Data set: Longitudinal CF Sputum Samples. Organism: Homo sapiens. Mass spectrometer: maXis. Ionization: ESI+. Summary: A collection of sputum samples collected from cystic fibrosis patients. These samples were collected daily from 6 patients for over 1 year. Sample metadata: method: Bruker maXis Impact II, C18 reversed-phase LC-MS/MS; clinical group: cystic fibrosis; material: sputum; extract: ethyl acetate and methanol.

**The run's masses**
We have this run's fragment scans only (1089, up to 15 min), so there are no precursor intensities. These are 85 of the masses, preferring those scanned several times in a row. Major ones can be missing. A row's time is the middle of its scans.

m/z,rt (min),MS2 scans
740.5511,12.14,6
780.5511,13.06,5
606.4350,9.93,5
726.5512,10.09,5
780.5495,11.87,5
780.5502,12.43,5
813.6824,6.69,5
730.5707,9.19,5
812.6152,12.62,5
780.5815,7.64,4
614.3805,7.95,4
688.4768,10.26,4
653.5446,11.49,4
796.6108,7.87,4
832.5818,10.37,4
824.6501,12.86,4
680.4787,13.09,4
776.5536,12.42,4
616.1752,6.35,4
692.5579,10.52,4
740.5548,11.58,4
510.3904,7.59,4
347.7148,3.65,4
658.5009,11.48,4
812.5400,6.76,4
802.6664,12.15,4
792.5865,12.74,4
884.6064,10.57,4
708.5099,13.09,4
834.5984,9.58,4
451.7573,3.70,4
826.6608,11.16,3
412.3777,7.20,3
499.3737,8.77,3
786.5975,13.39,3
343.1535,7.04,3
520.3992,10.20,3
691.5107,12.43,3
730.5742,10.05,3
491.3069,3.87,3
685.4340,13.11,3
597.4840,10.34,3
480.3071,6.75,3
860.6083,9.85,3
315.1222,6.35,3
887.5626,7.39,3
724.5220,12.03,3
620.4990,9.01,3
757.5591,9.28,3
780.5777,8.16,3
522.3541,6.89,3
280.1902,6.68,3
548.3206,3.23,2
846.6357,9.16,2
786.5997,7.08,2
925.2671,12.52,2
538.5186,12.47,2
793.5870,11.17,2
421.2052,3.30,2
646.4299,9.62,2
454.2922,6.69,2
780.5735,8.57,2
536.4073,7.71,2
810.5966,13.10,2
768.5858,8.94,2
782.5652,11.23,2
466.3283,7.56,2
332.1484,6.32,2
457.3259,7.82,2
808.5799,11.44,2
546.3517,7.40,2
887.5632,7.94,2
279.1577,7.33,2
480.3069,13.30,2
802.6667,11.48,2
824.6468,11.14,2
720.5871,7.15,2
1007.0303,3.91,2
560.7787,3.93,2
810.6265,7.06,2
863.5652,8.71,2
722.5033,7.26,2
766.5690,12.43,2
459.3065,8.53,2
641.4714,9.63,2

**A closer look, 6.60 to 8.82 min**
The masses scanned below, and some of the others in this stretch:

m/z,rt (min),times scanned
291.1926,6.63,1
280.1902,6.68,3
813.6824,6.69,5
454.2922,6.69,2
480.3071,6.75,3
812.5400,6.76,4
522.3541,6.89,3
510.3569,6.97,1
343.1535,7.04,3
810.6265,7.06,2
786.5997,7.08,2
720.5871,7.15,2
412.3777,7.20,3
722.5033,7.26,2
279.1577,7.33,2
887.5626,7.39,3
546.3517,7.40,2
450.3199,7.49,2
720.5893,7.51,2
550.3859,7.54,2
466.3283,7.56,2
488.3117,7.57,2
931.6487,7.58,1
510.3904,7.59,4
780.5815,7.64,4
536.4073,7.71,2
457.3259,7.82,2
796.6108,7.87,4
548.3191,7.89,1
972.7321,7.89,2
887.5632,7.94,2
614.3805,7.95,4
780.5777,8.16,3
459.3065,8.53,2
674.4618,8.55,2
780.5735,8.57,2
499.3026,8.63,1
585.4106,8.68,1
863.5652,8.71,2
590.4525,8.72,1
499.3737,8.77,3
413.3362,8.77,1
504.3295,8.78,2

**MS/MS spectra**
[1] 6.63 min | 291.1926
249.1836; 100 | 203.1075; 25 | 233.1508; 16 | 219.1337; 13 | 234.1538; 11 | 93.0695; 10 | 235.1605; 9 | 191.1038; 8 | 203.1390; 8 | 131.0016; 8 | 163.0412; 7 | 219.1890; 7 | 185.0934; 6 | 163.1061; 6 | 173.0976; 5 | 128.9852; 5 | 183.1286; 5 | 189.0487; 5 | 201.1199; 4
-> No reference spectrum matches. Formula: undetermined. Fragments with one fitting formula: 93.0695 C7H9+.

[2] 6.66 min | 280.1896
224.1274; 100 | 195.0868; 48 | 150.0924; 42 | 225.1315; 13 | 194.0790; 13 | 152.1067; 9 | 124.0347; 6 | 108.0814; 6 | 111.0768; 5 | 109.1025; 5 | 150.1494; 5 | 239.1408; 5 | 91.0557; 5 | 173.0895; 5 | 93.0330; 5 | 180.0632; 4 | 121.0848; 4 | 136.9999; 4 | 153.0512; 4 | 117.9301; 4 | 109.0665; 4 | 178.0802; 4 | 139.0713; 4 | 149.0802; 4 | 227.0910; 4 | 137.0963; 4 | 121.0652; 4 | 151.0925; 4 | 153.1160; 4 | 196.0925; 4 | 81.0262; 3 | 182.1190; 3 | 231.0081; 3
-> Composition C16H26NO3+; not identified further. This scan alone may not settle the call.

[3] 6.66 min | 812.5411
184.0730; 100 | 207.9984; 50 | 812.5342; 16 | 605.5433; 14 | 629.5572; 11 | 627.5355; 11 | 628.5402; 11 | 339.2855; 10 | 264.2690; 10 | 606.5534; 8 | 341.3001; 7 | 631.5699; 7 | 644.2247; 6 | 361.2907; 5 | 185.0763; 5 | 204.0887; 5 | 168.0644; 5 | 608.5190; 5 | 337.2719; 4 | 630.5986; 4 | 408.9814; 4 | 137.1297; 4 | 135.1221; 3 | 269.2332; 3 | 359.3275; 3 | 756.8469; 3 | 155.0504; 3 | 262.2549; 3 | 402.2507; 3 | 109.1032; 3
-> Probably PS 38:4, C44H78NO10P, as [M+H]+.
Peak assignments:
  168.0644: C8H10NO3+
  264.2690: C18H34N+
  337.2719: C21H37O3+
  627.5355: C41H71O4+ (loss of C3H8NO6P)
  628.5402: C37H75NO4P+ (loss of C7H4O6)
  812.5342: C44H79NO10P+ precursor

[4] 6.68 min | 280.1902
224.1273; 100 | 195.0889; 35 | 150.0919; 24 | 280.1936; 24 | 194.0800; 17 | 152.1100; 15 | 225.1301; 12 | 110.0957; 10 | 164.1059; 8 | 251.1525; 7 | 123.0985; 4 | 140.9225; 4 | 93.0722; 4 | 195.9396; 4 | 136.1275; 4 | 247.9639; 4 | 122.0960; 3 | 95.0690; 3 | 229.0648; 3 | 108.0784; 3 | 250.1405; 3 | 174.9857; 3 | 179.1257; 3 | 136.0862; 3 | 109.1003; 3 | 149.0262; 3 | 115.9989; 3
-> C16H26NO3+; most likely C16H25NO3 as [M+H]+. No structure assigned. This scan alone may not settle the call.
Peak assignments:
  110.0957: C7H12N+ (loss of C9H14O3)
  150.0919: C9H12NO+ (loss of C7H14O2)
  164.1059: C10H14NO+ (loss of C6H12O2)
  194.0800: C10H12NO3+ (loss of C6H14)
  195.0889: C10H13NO3+•
  224.1273: C12H18NO3+ (loss of C4H8)

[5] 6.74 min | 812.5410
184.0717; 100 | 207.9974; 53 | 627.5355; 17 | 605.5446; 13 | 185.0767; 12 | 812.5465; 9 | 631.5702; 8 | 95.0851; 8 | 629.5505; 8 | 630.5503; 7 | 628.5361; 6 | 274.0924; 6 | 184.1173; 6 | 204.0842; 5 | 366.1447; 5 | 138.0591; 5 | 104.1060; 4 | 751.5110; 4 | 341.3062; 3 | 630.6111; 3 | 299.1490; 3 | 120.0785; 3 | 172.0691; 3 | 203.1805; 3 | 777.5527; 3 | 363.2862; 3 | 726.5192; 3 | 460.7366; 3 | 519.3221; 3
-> Best ion formula, uncertain: C44H79NO10P+. Class: Glycerophospholipids.
Peak assignments:
  95.0851: C7H11+
  104.1060: C5H14NO+
  274.0924: C11H16NO7+
  366.1447: C18H25NO5P+
  627.5355: C41H71O4+ (loss of C3H8NO6P)
  629.5505: C41H73O4+ (loss of C3H6NO6P)
  812.5465: C44H79NO10P+ precursor

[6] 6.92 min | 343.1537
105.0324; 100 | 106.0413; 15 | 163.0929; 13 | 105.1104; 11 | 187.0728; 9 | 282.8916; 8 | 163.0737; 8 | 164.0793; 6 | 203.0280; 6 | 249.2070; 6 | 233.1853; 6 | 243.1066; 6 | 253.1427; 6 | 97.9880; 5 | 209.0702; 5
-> C20H23O5+; most likely C20H22O5 as [M+H]+. No structure assigned.
Structure candidates for C20H22O5 [M+H]+, most likely first:
  2-(2-benzoyloxypropoxy)propyl benzoate, CC(COC(=O)c1ccccc1)OCC(C)OC(=O)c1ccccc1: 0.34
  Di(propylene glycol) dibenzoate, CC(COCC(C)OC(=O)c1ccccc1)OC(=O)c1ccccc1: 0.24
  not listed: 0.42
Peak assignments:
  105.0324: C7H5O+
  106.0413: C7H6O+•

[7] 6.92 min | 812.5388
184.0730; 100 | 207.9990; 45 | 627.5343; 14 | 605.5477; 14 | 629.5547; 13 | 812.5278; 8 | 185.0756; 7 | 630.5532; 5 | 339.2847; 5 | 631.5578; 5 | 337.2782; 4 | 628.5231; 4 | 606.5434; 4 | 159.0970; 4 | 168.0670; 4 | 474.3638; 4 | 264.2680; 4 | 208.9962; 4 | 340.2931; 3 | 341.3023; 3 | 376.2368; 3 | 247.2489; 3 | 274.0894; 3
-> Probably PS 38:4, C44H78NO10P, as [M+H]+. This scan alone may not settle the call.
Peak assignments:
  207.9990: C5H7NO6P+
  605.5477: C39H73O4+
  606.5434: C38H72NO4+
  627.5343: C41H71O4+ (loss of C3H8NO6P)

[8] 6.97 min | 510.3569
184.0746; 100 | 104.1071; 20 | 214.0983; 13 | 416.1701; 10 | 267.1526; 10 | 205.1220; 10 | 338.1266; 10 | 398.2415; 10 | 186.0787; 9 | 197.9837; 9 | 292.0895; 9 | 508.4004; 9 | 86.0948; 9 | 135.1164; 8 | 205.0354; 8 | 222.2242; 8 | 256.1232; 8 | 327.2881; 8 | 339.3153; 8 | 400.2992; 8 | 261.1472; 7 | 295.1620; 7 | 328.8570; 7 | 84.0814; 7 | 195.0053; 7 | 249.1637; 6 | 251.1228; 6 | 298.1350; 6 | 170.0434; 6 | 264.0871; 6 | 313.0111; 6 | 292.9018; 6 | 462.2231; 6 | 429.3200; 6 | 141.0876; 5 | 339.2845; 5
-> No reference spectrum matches. Formula: undetermined. Fragments with one fitting formula: 135.1164 C10H15+, 104.1071 C5H14NO+.

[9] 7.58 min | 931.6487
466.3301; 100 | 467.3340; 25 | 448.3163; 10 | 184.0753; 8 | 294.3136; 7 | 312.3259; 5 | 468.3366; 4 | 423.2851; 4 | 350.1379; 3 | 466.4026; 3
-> Composition C46H97N2O12P2+; not identified further.
Peak assignments:
  294.3136: C20H40N+
  312.3259: C20H42NO+
  448.3163: C23H47NO5P+

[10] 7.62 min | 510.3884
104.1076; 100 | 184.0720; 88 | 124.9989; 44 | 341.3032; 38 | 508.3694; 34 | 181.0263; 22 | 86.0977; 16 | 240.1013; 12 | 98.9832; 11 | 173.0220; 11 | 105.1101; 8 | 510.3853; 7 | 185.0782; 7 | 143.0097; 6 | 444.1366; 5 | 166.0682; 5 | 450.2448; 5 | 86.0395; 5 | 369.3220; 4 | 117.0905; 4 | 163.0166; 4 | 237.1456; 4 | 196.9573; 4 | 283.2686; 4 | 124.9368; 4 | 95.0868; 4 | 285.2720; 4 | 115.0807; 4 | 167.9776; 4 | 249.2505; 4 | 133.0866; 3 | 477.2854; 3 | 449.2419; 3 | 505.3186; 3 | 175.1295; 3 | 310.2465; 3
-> C26H57NO6P+; most likely C26H56NO6P as [M+H]+. No structure assigned. Class: Glycerophospholipids.
Peak assignments:
  98.9832: H4O4P+
  104.1076: C5H14NO+
  117.0905: C6H13O2+
  124.9989: C2H6O4P+
  143.0097: C2H8O5P+
  181.0263: C5H10O5P+
  341.3032: C21H41O3+
  510.3853: C26H57NO6P+ precursor

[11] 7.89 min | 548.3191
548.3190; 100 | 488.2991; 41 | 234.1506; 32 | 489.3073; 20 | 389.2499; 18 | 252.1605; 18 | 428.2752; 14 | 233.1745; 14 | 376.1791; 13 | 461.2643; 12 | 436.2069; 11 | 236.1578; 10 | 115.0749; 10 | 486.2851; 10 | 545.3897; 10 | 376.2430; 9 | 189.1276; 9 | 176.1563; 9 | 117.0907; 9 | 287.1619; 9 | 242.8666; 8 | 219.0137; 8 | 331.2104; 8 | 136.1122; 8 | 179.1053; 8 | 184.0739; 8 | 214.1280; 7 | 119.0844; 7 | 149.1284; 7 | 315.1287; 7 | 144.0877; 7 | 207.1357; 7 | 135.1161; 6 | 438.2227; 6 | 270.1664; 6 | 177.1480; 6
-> Best ion formula, uncertain: C28H47NNaO8+.
Peak assignments:
  115.0749: C6H11O2+
  117.0907: C6H13O2+
  119.0844: C9H11+
  135.1161: C10H15+
  136.1122: C9H14N+
  176.1563: C13H20+•
  177.1480: C9H21O3+
  179.1053: C11H15O2+
  189.1276: C13H17O+
  207.1357: C11H20NaO2+
  219.0137: C7H7O8+
  233.1745: C12H25O4+
  270.1664: C12H25NNaO4+
  287.1619: C16H24NaO3+
  331.2104: C17H31O6+
  376.2430: C20H35NNaO4+ (loss of C8H12O4)
  389.2499: C18H38NaO7+ (loss of C10H9NO)
  428.2752: C24H39NNaO4+ (loss of C4H8O4)
  436.2069: C21H33NaO8+•
  489.3073: C28H43NO6+•
  548.3190: C28H47NNaO8+ precursor

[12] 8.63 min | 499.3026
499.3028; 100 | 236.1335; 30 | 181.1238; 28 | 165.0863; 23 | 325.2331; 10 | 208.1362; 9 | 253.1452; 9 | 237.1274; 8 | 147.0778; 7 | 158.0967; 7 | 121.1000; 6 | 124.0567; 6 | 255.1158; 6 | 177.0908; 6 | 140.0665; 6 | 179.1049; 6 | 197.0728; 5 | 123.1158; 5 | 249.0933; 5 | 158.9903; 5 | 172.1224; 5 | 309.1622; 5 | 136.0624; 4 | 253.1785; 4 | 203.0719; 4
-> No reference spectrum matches. Formula: undetermined. Fragments with one fitting formula: 158.0967 C11H12N+, 123.1158 C9H15+.

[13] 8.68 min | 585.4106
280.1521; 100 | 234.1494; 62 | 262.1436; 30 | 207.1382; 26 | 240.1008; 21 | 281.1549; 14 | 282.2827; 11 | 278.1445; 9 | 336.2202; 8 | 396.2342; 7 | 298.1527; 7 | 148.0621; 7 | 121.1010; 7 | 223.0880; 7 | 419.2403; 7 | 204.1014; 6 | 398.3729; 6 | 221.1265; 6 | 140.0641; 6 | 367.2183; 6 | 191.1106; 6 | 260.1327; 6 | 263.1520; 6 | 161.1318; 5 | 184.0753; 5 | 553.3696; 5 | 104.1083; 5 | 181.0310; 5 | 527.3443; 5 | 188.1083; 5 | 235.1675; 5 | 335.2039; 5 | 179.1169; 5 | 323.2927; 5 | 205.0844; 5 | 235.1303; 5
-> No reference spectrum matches. Formula: undetermined. Fragments with one fitting formula: 161.1318 C12H17+, 121.1010 C9H13+.

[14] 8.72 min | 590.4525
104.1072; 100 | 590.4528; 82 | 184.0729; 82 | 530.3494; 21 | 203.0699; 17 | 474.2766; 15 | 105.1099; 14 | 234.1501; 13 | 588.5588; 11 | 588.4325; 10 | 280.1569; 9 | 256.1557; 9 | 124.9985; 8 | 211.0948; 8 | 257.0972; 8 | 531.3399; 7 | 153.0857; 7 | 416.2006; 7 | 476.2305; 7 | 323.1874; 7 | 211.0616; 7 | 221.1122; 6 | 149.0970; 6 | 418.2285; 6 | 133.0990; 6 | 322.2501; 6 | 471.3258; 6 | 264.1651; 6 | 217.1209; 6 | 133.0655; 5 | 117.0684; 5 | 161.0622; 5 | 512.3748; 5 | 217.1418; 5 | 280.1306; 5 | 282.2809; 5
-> Tentatively the lipid LPC O-24:2 (C32H64NO6P, [M+H]+).
Peak assignments:
  104.1072: C5H14NO+
  124.9985: C2H6O4P+
  203.0699: C12H11O3+
  217.1209: C14H17O2+
  280.1306: C11H23NO5P+
  322.2501: C16H37NO3P+
  590.4528: C32H65NO6P+ precursor

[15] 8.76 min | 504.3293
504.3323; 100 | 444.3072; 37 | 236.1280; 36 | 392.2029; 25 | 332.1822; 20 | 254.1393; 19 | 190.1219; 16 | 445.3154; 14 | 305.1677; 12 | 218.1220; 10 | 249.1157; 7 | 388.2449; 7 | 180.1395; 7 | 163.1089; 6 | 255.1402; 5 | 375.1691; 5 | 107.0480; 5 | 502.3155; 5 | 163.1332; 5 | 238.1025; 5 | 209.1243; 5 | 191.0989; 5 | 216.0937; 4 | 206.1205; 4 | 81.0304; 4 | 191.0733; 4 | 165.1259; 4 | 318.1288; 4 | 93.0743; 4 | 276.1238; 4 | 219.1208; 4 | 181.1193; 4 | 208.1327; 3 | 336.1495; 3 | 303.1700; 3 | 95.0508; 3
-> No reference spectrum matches. Formula: undetermined. Precursor loses C2H4O2 to 444.3072.

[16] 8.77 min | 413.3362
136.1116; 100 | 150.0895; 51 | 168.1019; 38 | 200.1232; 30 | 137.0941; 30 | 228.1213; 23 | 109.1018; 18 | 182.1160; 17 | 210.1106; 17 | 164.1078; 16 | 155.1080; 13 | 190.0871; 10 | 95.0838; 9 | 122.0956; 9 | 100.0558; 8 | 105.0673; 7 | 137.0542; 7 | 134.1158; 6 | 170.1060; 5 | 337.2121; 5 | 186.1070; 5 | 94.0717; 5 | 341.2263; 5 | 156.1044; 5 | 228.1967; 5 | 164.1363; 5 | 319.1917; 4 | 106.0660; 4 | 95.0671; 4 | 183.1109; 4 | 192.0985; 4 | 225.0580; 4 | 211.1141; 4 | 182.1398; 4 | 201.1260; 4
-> Best ion formula, uncertain: C23H45N2O4+. This scan alone may not settle the call.
Peak assignments:
  109.1018: C8H13+
  122.0956: C8H12N+
  136.1116: C9H14N+
  168.1019: C9H14NO2+
  228.1213: C11H18NO4+ (loss of C12H27N)

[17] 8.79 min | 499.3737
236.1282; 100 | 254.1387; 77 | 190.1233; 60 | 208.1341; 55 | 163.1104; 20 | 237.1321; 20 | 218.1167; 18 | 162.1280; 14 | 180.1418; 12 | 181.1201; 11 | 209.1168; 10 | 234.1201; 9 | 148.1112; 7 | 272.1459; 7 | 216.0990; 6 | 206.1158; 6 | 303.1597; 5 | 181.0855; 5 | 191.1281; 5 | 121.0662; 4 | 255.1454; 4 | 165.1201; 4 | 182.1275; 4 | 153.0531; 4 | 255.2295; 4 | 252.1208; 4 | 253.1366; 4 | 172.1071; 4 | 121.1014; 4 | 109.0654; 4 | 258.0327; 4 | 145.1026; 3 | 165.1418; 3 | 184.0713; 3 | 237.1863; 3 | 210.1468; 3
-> Best ion formula, uncertain: C27H51N2O6+.
Peak assignments:
  148.1112: C10H14N+
  162.1280: C11H16N+
  163.1104: C11H15O+
  181.0855: C10H13O3+
  209.1168: C12H17O3+
  218.1167: C13H16NO2+
  236.1282: C13H18NO3+
  254.1387: C13H20NO4+

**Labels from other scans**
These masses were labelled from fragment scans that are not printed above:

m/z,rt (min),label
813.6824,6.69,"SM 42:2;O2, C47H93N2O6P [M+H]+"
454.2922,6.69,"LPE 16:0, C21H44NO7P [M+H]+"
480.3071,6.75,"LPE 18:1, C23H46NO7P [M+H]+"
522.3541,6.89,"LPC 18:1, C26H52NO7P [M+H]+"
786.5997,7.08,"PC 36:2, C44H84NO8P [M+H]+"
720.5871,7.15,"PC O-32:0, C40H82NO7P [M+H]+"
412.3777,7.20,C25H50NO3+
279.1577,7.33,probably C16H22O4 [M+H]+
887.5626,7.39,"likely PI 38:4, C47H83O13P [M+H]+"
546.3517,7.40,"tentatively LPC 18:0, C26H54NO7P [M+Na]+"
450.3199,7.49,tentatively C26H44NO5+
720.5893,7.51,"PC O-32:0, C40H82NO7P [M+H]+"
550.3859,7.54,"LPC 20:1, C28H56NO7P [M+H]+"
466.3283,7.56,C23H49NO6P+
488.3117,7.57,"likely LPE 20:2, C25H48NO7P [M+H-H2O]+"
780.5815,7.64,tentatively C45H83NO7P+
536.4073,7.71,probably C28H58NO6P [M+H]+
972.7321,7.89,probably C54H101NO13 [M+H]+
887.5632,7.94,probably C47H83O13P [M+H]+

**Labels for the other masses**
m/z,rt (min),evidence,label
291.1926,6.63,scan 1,unassigned
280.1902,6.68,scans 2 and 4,probably C16H25NO3 [M+H]+
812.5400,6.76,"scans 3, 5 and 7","likely PS 38:4, C44H78NO10P [M+H]+"
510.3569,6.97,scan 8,unassigned
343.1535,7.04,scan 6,probably C20H22O5 [M+H]+
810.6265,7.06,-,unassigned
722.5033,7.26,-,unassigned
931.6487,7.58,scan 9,C46H97N2O12P2+
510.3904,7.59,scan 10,probably C26H56NO6P [M+H]+
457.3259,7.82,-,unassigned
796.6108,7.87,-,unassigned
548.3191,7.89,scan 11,tentatively C28H47NNaO8+
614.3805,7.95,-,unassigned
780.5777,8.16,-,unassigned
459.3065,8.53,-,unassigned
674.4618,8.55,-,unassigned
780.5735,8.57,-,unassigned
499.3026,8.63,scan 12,unassigned
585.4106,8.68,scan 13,unassigned
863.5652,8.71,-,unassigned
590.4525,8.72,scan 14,"tentatively LPC O-24:2, C32H64NO6P [M+H]+"
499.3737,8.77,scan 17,tentatively C27H51N2O6+
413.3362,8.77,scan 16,tentatively C23H45N2O4+
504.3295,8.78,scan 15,unassigned